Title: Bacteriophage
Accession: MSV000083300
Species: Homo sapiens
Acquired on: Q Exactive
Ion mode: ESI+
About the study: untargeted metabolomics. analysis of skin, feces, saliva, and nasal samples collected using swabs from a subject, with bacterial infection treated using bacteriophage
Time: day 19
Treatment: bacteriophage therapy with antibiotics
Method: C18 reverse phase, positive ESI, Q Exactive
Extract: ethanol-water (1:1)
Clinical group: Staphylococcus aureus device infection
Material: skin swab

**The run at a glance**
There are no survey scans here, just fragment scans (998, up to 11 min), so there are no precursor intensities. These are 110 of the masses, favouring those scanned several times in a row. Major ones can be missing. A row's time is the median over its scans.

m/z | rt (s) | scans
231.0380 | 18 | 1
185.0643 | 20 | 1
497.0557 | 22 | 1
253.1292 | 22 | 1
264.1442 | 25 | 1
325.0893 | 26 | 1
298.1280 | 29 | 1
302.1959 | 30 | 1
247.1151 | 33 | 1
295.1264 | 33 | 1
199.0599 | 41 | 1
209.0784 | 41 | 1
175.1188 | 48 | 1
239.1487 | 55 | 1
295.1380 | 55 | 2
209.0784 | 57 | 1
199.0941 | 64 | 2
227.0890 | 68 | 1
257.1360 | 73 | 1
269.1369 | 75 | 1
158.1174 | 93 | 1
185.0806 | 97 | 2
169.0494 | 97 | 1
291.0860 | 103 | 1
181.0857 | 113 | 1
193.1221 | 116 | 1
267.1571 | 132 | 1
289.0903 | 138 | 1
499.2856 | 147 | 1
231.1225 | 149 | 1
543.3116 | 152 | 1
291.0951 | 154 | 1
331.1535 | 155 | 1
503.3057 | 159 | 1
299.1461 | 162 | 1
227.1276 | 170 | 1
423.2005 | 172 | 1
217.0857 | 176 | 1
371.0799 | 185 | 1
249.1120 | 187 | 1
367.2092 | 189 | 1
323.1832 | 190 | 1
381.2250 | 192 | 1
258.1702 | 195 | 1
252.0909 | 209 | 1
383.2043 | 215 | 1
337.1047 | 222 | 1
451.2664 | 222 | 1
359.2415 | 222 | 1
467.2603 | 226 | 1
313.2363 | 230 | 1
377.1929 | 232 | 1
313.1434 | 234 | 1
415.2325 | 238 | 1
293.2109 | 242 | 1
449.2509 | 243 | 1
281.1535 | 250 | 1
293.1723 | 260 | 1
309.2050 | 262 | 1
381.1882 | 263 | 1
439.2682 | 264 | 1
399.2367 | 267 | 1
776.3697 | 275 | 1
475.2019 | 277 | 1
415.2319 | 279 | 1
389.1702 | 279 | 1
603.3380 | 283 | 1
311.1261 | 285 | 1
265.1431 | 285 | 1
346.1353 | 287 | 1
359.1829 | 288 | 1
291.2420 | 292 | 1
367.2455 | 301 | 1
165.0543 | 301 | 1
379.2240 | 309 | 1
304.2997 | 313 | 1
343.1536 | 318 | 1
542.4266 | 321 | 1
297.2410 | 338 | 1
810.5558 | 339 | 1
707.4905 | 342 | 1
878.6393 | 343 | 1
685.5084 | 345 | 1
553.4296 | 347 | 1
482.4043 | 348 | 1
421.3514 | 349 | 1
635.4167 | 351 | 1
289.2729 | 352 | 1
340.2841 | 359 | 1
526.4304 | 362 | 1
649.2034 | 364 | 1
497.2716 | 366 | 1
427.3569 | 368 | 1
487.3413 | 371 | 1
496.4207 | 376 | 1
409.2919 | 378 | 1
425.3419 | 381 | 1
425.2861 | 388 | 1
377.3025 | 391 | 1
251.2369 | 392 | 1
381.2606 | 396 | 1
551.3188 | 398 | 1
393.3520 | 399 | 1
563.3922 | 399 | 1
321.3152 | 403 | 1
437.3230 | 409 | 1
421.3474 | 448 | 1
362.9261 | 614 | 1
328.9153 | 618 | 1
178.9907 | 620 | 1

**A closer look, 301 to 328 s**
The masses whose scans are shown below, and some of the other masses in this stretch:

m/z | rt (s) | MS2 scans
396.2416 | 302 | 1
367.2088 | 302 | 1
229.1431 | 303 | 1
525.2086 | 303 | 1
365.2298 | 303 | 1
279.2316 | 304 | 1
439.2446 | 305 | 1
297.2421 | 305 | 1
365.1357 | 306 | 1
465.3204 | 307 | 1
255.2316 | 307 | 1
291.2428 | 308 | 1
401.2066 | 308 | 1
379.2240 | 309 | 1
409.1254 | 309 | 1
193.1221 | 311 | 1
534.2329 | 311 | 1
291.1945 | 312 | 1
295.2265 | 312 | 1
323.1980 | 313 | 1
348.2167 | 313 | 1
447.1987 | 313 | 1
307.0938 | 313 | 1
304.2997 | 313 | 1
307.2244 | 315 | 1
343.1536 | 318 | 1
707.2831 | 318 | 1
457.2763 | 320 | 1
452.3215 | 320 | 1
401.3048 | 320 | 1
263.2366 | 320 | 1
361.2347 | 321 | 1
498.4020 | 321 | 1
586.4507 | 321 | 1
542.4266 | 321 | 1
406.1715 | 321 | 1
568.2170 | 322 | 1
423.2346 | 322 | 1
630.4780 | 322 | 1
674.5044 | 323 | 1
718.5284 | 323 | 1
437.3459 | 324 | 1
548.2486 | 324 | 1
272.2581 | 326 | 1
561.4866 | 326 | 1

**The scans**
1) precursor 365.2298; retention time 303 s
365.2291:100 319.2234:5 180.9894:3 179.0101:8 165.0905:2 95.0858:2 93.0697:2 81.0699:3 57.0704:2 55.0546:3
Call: Tentative composition C19H34NaO5+. This ion alone may not settle the call.
Peak assignments: 365.2291 C19H34NaO5+ (precursor); 319.2234 C18H32NaO3+ (CH2O2 lost); 165.0905 C10H13O2+; 95.0858 C7H11+; 93.0697 C7H9+; 81.0699 C6H9+; 57.0704 C4H9+; 55.0546 C4H7+

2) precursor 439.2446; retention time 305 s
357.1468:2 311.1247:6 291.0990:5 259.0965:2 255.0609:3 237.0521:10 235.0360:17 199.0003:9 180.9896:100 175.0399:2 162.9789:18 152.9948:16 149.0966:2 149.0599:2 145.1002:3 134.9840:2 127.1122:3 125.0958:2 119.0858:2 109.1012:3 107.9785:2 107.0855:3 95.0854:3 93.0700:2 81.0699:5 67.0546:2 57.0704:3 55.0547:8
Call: Likely formula C20H39O8P ([M+H]+, ion C20H40O8P+).
Ranked candidates for C20H39O8P [M+H]+: CCCCOC(=O)C(CC(=O)OCCCCO)P(=O)(OCCCC)OCCCC (in silico) (0.12); CCCCOC(=O)C(CC(=O)OCC(O)CC)P(=O)(OCCCC)OCCCC (in silico) (0.03); none of these (0.85)
Peak assignments: 311.1247 C12H24O7P+ (C8H16O lost); 237.0521 C8H14O6P+; 235.0360 C8H12O6P+; 199.0003 C4H8O7P+; 180.9896 C4H6O6P+; 162.9789 C4H4O5P+; 152.9948 C3H6O5P+; 81.0699 C6H9+; 55.0547 C4H7+

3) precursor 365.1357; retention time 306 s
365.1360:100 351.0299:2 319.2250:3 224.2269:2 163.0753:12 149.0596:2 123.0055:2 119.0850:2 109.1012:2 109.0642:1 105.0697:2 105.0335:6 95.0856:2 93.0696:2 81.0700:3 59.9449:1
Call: Tentatively Di(propylene glycol) dibenzoate, CC(COCC(C)OC(=O)c1ccccc1)OC(=O)c1ccccc1 (C20H22O5, [M+Na]+).
Ranked candidates for C20H22O5 [M+Na]+: Di(propylene glycol) dibenzoate, CC(COCC(C)OC(=O)c1ccccc1)OC(=O)c1ccccc1 (0.52); 3-(3-benzoyloxypropoxy)propyl benzoate, O=C(OCCCOCCCOC(=O)c1ccccc1)c1ccccc1 (0.07); none of these (0.41)
Peak assignments: 365.1360 C20H22NaO5+ (precursor); 163.0753 C10H11O2+; 149.0596 C9H9O2+; 123.0055 C4H4NaO3+; 119.0850 C9H11+; 109.1012 C8H13+; 109.0642 C7H9O+; 105.0697 C8H9+; 105.0335 C7H5O+; 95.0856 C7H11+; 93.0696 C7H9+; 81.0700 C6H9+

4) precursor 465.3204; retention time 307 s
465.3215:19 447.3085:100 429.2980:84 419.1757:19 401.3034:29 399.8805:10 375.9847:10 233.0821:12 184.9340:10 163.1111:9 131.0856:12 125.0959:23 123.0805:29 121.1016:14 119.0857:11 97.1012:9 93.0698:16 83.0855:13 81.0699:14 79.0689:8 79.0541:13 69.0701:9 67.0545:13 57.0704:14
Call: Ion formula C27H45O6+; adduct and structure open.

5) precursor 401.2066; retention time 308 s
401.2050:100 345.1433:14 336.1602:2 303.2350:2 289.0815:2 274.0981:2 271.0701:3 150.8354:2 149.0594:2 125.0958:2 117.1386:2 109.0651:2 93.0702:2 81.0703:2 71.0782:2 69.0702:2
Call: Tentative composition C22H29N2O5+.
Peak assignments: 401.2050 C22H29N2O5+ (precursor); 345.1433 C18H21N2O5+ (C4H8 lost); 336.1602 C21H22NO3+; 289.0815 C14H13N2O5+ (C8H16 lost); 274.0981 C19H14O2+•; 149.0594 C9H9O2+; 125.0958 C8H13O+; 117.1386 C6H17N2+; 109.0651 C7H9O+; 93.0702 C7H9+; 81.0703 C6H9+; 69.0702 C5H9+

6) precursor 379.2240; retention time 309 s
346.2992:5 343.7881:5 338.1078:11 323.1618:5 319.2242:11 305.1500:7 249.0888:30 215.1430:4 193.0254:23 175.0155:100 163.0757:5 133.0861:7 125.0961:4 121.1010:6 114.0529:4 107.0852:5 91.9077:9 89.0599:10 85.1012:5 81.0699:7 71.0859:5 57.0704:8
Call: Formula candidates: C18H36O6P+, score 0.26. Small ions: 133.0861 C6H13O3+, 121.1010 C9H13+, 89.0599 C4H9O2+, 81.0699 C6H9+, 57.0704 C4H9+.

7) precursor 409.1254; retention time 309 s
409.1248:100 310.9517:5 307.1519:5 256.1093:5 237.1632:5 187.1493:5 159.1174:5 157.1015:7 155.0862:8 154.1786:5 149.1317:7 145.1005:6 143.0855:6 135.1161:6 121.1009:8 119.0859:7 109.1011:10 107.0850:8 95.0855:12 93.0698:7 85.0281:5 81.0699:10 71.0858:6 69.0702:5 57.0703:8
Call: Tentative composition C21H22NaO7+.
Peak assignments: 409.1248 C21H22NaO7+ (precursor); 256.1093 C16H16O3+•; 237.1632 C18H21+ (C3HNaO7 lost); 159.1174 C12H15+; 157.1015 C12H13+; 155.0862 C12H11+; 149.1317 C11H17+; 145.1005 C11H13+; 143.0855 C11H11+; 135.1161 C10H15+; 121.1009 C9H13+; 119.0859 C9H11+; 109.1011 C8H13+; 107.0850 C8H11+; 95.0855 C7H11+; 93.0698 C7H9+; 85.0281 C4H5O2+; 81.0699 C6H9+; 71.0858 C5H11+; 69.0702 C5H9+; 57.0703 C4H9+

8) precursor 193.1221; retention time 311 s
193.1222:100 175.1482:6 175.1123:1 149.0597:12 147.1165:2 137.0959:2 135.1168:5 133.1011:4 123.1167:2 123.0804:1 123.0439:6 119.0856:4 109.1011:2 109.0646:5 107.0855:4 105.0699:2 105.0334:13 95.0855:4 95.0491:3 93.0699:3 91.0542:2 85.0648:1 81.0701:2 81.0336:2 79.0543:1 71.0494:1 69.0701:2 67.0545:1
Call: Likely formula C12H16O2 ([M+H]+, ion C12H17O2+).
Ranked candidates for C12H16O2 [M+H]+: Isoamyl benzoate, CC(C)CCOC(=O)c1ccccc1 (0.07); Dimethylbenzylcarbinyl acetate, CC(=O)OC(C)(C)Cc1ccccc1 (0.05); none of these (0.88)
Peak assignments: 193.1222 C12H17O2+ (precursor); 175.1123 C12H15O+ (H2O lost); 149.0597 C9H9O2+ (C3H8 lost); 147.1165 C11H15+ (CH2O2 lost); 137.0959 C9H13O+ (C3H4O lost); 135.1168 C10H15+ (C2H2O2 lost); 133.1011 C10H13+ (C2H4O2 lost); 123.1167 C9H15+ (C3H2O2 lost); 123.0804 C8H11O+ (C4H6O lost); 123.0439 C7H7O2+ (C5H10 lost); 119.0856 C9H11+ (C3H6O2 lost); 109.1011 C8H13+ (C4H4O2 lost); 109.0646 C7H9O+ (C5H8O lost); 107.0855 C8H11+ (C4H6O2 lost); 105.0699 C8H9+ (C4H8O2 lost); 105.0334 C7H5O+ (C5H12O lost); 95.0855 C7H11+ (C5H6O2 lost); 95.0491 C6H7O+ (C6H10O lost); 93.0699 C7H9+ (C5H8O2 lost); 91.0542 C7H7+ (C5H10O2 lost); 85.0648 C5H9O+ (C7H8O lost); 81.0701 C6H9+ (C6H8O2 lost); 81.0336 C5H5O+ (C7H12O lost); 79.0543 C6H7+ (C6H10O2 lost); 71.0494 C4H7O+ (C8H10O lost); 69.0701 C5H9+ (C7H8O2 lost); 67.0545 C5H7+ (C7H10O2 lost)

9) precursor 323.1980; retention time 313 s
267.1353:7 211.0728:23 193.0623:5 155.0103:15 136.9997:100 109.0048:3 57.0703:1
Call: Likely butyl 3-dibutoxyphosphorylpropanoate, CCCCOC(=O)CCP(=O)(OCCCC)OCCCC (C15H31O5P, [M+H]+). Likely class: Organic phosphonic acids and derivatives.
Ranked candidates for C15H31O5P [M+H]+: butyl 3-dibutoxyphosphorylpropanoate, CCCCOC(=O)CCP(=O)(OCCCC)OCCCC (0.73); none of these (0.27)
Peak assignments: 267.1353 C11H24O5P+ (C4H8 lost); 211.0728 C7H16O5P+ (C8H16 lost); 193.0623 C7H14O4P+ (C8H18O lost); 155.0103 C3H8O5P+ (C12H24 lost); 136.9997 C3H6O4P+ (C12H26O lost)

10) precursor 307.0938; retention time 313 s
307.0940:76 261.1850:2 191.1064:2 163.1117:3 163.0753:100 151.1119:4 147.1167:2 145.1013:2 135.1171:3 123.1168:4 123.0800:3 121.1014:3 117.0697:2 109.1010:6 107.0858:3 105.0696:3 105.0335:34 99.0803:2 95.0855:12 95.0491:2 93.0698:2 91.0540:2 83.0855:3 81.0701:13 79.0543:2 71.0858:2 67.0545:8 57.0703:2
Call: Likely formula C17H16O4 ([M+Na]+, ion C17H16NaO4+).
Ranked candidates for C17H16O4 [M+Na]+: CC(COC(=O)c1ccccc1)OC(=O)c1ccccc1 (0.47); 3-benzoyloxypropyl benzoate, O=C(OCCCOC(=O)c1ccccc1)c1ccccc1 (0.14); none of these (0.39)
Peak assignments: 307.0940 C17H16NaO4+ (precursor); 163.0753 C10H11O2+ (C7H5NaO2 lost); 105.0335 C7H5O+; 95.0855 C7H11+; 81.0701 C6H9+; 67.0545 C5H7+

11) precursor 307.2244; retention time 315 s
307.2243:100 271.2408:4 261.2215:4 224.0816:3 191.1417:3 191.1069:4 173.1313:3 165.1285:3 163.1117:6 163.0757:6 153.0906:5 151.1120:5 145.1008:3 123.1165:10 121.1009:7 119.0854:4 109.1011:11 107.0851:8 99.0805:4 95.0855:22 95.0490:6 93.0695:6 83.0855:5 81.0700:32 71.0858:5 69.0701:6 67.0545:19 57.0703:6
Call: Formula candidates: C17H32NaO3+, score 0.08. Small ions: 145.1008 C11H13+, 123.1165 C9H15+, 109.1011 C8H13+, 107.0851 C8H11+, 99.0805 C6H11O+, 95.0855 C7H11+, 95.0490 C6H7O+, 93.0695 C7H9+, 83.0855 C6H11+, 81.0700 C6H9+, 71.0858 C5H11+, 69.0701 C5H9+, 67.0545 C5H7+, 57.0703 C4H9+.

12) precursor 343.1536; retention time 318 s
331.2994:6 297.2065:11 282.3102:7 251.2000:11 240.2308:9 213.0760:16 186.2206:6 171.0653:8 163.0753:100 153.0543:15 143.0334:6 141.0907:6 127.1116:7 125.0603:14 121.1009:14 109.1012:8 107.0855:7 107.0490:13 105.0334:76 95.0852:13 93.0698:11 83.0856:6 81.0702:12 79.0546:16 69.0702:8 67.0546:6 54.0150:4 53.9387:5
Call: Likely Di(propylene glycol) dibenzoate, CC(COCC(C)OC(=O)c1ccccc1)OC(=O)c1ccccc1 or a close isomer (C20H22O5, [M+H]+).
Ranked candidates for C20H22O5 [M+H]+: Di(propylene glycol) dibenzoate, CC(COCC(C)OC(=O)c1ccccc1)OC(=O)c1ccccc1 (0.34); 2-(2-benzoyloxypropoxy)propyl benzoate, CC(COC(=O)c1ccccc1)OCC(C)OC(=O)c1ccccc1 (0.14); 1-(1-benzoyloxypropoxy)propyl benzoate, CCC(OC(=O)c1ccccc1)OC(CC)OC(=O)c1ccccc1 (0.08); 3-(3-benzoyloxypropoxy)propyl benzoate, O=C(OCCCOCCCOC(=O)c1ccccc1)c1ccccc1 (0.04); none of these (0.40)
Peak assignments: 213.0760 C10H13O5+ (C10H10 lost); 171.0653 C8H11O4+ (C12H12O lost); 163.0753 C10H11O2+ (C10H12O3 lost); 153.0543 C8H9O3+ (C12H14O2 lost); 143.0334 C6H7O4+; 141.0907 C8H13O2+; 127.1116 C8H15O+; 125.0603 C7H9O2+; 121.1009 C9H13+; 109.1012 C8H13+; 107.0855 C8H11+; 107.0490 C7H7O+; 105.0334 C7H5O+; 95.0852 C7H11+; 93.0698 C7H9+; 83.0856 C6H11+; 81.0702 C6H9+; 79.0546 C6H7+; 69.0702 C5H9+; 67.0546 C5H7+

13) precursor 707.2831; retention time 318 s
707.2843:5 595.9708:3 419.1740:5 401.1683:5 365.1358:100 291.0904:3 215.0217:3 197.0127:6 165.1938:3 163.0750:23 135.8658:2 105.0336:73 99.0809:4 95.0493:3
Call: Elutes with scan 12, and together they fit one molecule, C20H22O5, as [M+H]+ there and [2M+Na]+ here. Tentatively Di(propylene glycol) dibenzoate, CC(COCC(C)OC(=O)c1ccccc1)OC(=O)c1ccccc1 (C20H22O5, [2M+Na]+). This ion alone may not settle the call.
Peak assignments: 707.2843 C40H44NaO10+ (precursor); 365.1358 C20H22NaO5+; 163.0750 C10H11O2+; 105.0336 C7H5O+

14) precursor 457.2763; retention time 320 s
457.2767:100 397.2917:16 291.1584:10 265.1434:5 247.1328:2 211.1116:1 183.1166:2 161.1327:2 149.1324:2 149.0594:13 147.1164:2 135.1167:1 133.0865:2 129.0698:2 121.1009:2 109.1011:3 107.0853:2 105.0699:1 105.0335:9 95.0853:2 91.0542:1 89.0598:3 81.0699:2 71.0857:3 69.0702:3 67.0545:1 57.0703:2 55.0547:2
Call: Tentatively Bis[2-(2-butoxyethoxy)ethyl] hexandioate, CCCCOCCOCCOC(=O)CCCCC(=O)OCCOCCOCCCC (C22H42O8, [M+Na]+). This ion alone may not settle the call.
Peak assignments: 457.2767 C22H42NaO8+ (precursor); 247.1328 C15H19O3+; 211.1116 C15H15O+; 183.1166 C14H15+; 161.1327 C12H17+; 149.1324 C11H17+; 149.0594 C9H9O2+; 147.1164 C11H15+; 135.1167 C10H15+; 133.0865 C6H13O3+; 129.0698 C10H9+; 121.1009 C9H13+; 109.1011 C8H13+; 107.0853 C8H11+; 105.0699 C8H9+; 105.0335 C7H5O+; 95.0853 C7H11+; 91.0542 C7H7+; 89.0598 C4H9O2+; 81.0699 C6H9+; 71.0857 C5H11+; 69.0702 C5H9+; 67.0545 C5H7+; 57.0703 C4H9+; 55.0547 C4H7+

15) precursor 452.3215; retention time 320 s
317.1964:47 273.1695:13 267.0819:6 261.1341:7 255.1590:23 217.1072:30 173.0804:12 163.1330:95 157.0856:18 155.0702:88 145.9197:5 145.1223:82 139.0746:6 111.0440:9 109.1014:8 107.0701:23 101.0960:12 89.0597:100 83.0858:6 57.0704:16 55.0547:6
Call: Elutes with scan 14, and the two masses fit one molecule, C22H42O8, as [M+Na]+ there and [M+NH4]+ here. Likely Bis[2-(2-butoxyethoxy)ethyl] hexandioate, CCCCOCCOCCOC(=O)CCCCC(=O)OCCOCCOCCCC (C22H42O8, [M+NH4]+).
Ranked candidates for C22H42O8 [M+NH4]+: Bis[2-(2-butoxyethoxy)ethyl] hexandioate, CCCCOCCOCCOC(=O)CCCCC(=O)OCCOCCOCCCC (0.70); none of these (0.30)
Peak assignments: 217.1072 C10H17O5+; 173.0804 C8H13O4+; 163.1330 C8H19O3+ (*OCCOCCOCCCC); 157.0856 C8H13O3+; 155.0702 C8H11O3+; 145.1223 C8H17O2+ (*CCOCCOCCCC); 139.0746 C8H11O2+; 111.0440 C6H7O2+; 109.1014 C8H13+; 107.0701 C4H11O3+; 101.0960 C6H13O+ (*CCOCCCC); 89.0597 C4H9O2+; 83.0858 C6H11+; 57.0704 C4H9+ (*CCCC); 55.0547 C4H7+

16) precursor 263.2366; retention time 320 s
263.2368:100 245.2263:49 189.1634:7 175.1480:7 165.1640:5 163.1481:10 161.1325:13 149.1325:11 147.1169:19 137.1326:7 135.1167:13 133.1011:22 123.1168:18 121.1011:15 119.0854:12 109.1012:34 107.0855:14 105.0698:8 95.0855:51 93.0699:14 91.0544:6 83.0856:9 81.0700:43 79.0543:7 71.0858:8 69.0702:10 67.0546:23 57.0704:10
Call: Ion formula C18H31O+; adduct and structure open.
Peak assignments: 263.2368 C18H31O+ (precursor); 245.2263 C18H29+ (H2O lost); 189.1634 C14H21+ (C4H10O lost); 175.1480 C13H19+ (C5H12O lost); 165.1640 C12H21+ (C6H10O lost); 163.1481 C12H19+ (C6H12O lost); 161.1325 C12H17+ (C6H14O lost); 149.1325 C11H17+ (C7H14O lost); 147.1169 C11H15+ (C7H16O lost); 137.1326 C10H17+ (C8H14O lost); 135.1167 C10H15+ (C8H16O lost); 133.1011 C10H13+ (C8H18O lost); 123.1168 C9H15+ (C9H16O lost); 121.1011 C9H13+ (C9H18O lost); 119.0854 C9H11+ (C9H20O lost); 109.1012 C8H13+ (C10H18O lost); 107.0855 C8H11+ (C10H20O lost); 105.0698 C8H9+ (C10H22O lost); 95.0855 C7H11+ (C11H20O lost); 93.0699 C7H9+ (C11H22O lost); 91.0544 C7H7+ (C11H24O lost); 83.0856 C6H11+ (C12H20O lost); 81.0700 C6H9+ (C12H22O lost); 79.0543 C6H7+ (C12H24O lost); 71.0858 C5H11+ (C13H20O lost); 69.0702 C5H9+ (C13H22O lost); 67.0546 C5H7+ (C13H24O lost); 57.0704 C4H9+

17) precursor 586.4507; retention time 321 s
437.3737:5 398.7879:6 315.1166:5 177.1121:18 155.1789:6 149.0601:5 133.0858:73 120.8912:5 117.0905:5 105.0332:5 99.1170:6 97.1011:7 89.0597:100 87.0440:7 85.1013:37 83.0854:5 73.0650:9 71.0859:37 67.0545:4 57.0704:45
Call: Tentatively CCCCCCCCCCCOCCOCCOCCOCCOCCOCCOCCOCCOCCO or a related isomer (C29H60O10, [M+NH4]+). Likely class: Organooxygen compounds.
Peak assignments: 177.1121 C8H17O4+; 155.1789 C11H23+; 149.0601 C9H9O2+; 133.0858 C6H13O3+; 117.0905 C6H13O2+; 105.0332 C7H5O+; 99.1170 C7H15+; 97.1011 C7H13+; 89.0597 C4H9O2+; 87.0440 C4H7O2+; 85.1013 C6H13+; 83.0854 C6H11+; 73.0650 C4H9O+; 71.0859 C5H11+; 57.0704 C4H9+

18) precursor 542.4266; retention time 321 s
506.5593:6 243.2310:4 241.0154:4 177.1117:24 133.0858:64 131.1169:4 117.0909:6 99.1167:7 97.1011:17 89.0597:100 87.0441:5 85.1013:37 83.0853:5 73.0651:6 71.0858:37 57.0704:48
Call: Tentatively CCCCCCCCCCCOCCOCCOCCOCCOCCOCCOCCOCCO or a related isomer (C27H56O9, [M+NH4]+). Likely class: Organooxygen compounds.
Peak assignments: 243.2310 C15H31O2+; 177.1117 C8H17O4+; 133.0858 C6H13O3+; 117.0909 C6H13O2+; 99.1167 C7H15+; 97.1011 C7H13+; 89.0597 C4H9O2+; 87.0441 C4H7O2+; 85.1013 C6H13+; 83.0853 C6H11+; 73.0651 C4H9O+; 71.0858 C5H11+; 57.0704 C4H9+

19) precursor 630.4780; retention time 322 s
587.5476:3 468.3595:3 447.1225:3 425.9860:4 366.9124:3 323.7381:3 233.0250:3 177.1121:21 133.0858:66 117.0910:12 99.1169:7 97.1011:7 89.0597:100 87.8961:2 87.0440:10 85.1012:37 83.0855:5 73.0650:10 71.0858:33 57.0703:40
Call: Tentatively CCCCCCCCCCCOCCOCCOCCOCCOCCOCCOCCOCCOCCOCCO or a related isomer (C31H64O11, [M+NH4]+). Likely class: Organooxygen compounds.
Peak assignments: 177.1121 C8H17O4+; 133.0858 C6H13O3+; 117.0910 C6H13O2+; 99.1169 C7H15+; 97.1011 C7H13+; 89.0597 C4H9O2+; 87.0440 C4H7O2+; 85.1012 C6H13+; 83.0855 C6H11+; 73.0650 C4H9O+; 71.0858 C5H11+; 57.0703 C4H9+

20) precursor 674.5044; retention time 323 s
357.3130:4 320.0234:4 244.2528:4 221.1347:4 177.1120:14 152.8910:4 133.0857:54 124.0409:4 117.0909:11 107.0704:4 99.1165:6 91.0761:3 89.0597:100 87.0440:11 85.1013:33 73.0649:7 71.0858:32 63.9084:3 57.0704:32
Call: Tentatively CCCCCCCCCCCOCCOCCOCCOCCOCCOCCOCCOCCOCCOCCOCCO or a related isomer (C33H68O12, [M+NH4]+).
Peak assignments: 177.1120 C8H17O4+; 133.0857 C6H13O3+; 117.0909 C6H13O2+; 99.1165 C7H15+; 89.0597 C4H9O2+; 87.0440 C4H7O2+; 85.1013 C6H13+; 73.0649 C4H9O+; 71.0858 C5H11+; 57.0704 C4H9+

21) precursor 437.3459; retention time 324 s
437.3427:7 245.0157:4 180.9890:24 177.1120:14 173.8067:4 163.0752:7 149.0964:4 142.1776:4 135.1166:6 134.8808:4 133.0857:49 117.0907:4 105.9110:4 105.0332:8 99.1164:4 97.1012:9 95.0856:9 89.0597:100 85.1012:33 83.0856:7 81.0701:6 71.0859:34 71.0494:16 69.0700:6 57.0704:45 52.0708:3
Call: Tentatively CCCCCCCCCCCOCCOCCOCCOCCOCCOCCO or a related isomer (C23H48O7, [M+H]+). Likely class: Organooxygen compounds.
Peak assignments: 437.3427 C23H49O7+ (precursor); 177.1120 C8H17O4+; 163.0752 C10H11O2+; 149.0964 C10H13O+; 135.1166 C10H15+; 133.0857 C6H13O3+; 117.0907 C6H13O2+; 105.0332 C7H5O+; 99.1164 C7H15+; 97.1012 C7H13+; 95.0856 C7H11+; 89.0597 C4H9O2+; 85.1012 C6H13+; 83.0856 C6H11+; 81.0701 C6H9+; 71.0859 C5H11+; 71.0494 C4H7O+; 69.0700 C5H9+; 57.0704 C4H9+

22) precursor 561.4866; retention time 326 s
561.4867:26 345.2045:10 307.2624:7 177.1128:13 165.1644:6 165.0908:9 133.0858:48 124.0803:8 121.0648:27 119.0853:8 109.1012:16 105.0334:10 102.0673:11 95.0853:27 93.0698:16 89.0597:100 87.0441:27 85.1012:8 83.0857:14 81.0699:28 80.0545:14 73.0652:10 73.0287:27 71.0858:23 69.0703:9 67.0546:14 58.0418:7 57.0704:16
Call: Ion formula C36H65O4+; adduct and structure open. A better scan would help confirm this.
Ranked candidates for C36H66O5 [M+H-H2O]+: CCCCCCC(O)CC=CCCCCCCCC(=O)OC(=O)CCCCCCCC=CCC(O)CCCCCC (0.03); CCCCCC=CCC(CCCCCCCCC(=O)O)OC(CC=CCCCCC)CCCCCCCCC(=O)O (0.03); CCCCCCC(CC=CCCCCCCCC(=O)O)OC(CC=CCCCCCCCC(=O)O)CCCCCC (0.03); CCCCCCC(O)CC=CCCCCCCCC(=O)OC(CC=CCCCCCCCC(=O)O)CCCCCC (0.03); none of these (0.88)
Peak assignments: 561.4867 C36H65O4+ (precursor); 307.2624 C20H35O2+; 165.1644 C12H21+; 165.0908 C10H13O2+; 121.0648 C8H9O+; 119.0853 C9H11+; 109.1012 C8H13+; 105.0334 C7H5O+; 95.0853 C7H11+; 93.0698 C7H9+; 87.0441 C4H7O2+; 85.1012 C6H13+; 83.0857 C6H11+; 81.0699 C6H9+; 73.0652 C4H9O+; 73.0287 C3H5O2+; 71.0858 C5H11+; 69.0703 C5H9+; 67.0546 C5H7+; 57.0704 C4H9+

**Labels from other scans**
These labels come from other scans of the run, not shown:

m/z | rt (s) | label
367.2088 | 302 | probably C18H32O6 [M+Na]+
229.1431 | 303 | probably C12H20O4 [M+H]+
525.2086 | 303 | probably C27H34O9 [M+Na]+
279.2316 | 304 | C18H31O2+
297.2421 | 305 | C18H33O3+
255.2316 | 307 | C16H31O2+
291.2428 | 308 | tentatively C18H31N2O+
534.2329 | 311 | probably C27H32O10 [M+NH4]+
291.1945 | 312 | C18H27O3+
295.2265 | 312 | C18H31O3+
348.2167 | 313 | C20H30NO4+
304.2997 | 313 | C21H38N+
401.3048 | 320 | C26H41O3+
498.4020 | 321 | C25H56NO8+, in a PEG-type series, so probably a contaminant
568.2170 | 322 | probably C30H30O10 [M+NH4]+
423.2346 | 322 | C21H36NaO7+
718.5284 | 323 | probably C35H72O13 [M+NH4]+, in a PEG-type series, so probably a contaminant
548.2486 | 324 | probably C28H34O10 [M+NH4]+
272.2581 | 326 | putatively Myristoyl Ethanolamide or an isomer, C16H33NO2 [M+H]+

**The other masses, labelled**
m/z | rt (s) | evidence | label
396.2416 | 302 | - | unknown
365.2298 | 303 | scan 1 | tentatively C19H34NaO5+
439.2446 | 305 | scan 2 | probably C20H39O8P [M+H]+
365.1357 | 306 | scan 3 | tentatively Di(propylene glycol) dibenzoate, C20H22O5 [M+Na]+, usually a lab contaminant
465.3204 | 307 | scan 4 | probably C27H45O6+
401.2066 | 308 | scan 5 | tentatively C22H29N2O5+
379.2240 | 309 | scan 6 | unknown
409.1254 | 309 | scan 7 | tentatively C21H22NaO7+
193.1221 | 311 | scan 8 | probably C12H16O2 [M+H]+
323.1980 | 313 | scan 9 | likely butyl 3-dibutoxyphosphorylpropanoate, C15H31O5P [M+H]+, usually a lab contaminant
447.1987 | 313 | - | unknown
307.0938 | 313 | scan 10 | probably C17H16O4 [M+Na]+
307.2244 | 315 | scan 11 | unknown
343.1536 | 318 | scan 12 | likely Di(propylene glycol) dibenzoate or an isomer, C20H22O5 [M+H]+, usually a lab contaminant
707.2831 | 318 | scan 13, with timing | probably [2M+Na]+ of the molecule that gives 343.1536 (likely Di(propylene glycol) dibenzoate or an isomer), usually a lab contaminant
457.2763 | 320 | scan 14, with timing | probably [M+Na]+ of the molecule that gives 452.3215 (likely Bis[2-(2-butoxyethoxy)ethyl] hexandioate), usually a lab contaminant
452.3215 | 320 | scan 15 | likely Bis[2-(2-butoxyethoxy)ethyl] hexandioate, C22H42O8 [M+NH4]+, usually a lab contaminant
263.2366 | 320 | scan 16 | C18H31O+
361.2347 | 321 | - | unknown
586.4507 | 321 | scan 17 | tentatively CCCCCCCCCCCOCCOCCOCCOCCOCCOCCOCCOCCOCCO or an isomer, C29H60O10 [M+NH4]+, usually a lab contaminant
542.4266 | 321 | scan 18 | tentatively CCCCCCCCCCCOCCOCCOCCOCCOCCOCCOCCOCCO or an isomer, C27H56O9 [M+NH4]+, usually a lab contaminant
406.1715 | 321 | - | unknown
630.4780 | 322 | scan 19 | tentatively CCCCCCCCCCCOCCOCCOCCOCCOCCOCCOCCOCCOCCOCCO or an isomer, C31H64O11 [M+NH4]+, usually a lab contaminant
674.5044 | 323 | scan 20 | tentatively CCCCCCCCCCCOCCOCCOCCOCCOCCOCCOCCOCCOCCOCCOCCO or an isomer, C33H68O12 [M+NH4]+, usually a lab contaminant
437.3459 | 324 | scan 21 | tentatively CCCCCCCCCCCOCCOCCOCCOCCOCCOCCO or an isomer, C23H48O7 [M+H]+, usually a lab contaminant
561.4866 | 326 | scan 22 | probably C36H65O4+

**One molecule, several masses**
- At 318 s, 2 masses probably come from one molecule, likely Di(propylene glycol) dibenzoate or an isomer (C20H22O5), usually a lab contaminant: 343.1536 [M+H]+ and 707.2831 [2M+Na]+.
- At 320 s, 2 masses probably come from one molecule, likely Bis[2-(2-butoxyethoxy)ethyl] hexandioate (C22H42O8), usually a lab contaminant: 452.3215 [M+NH4]+ and 457.2763 [M+Na]+.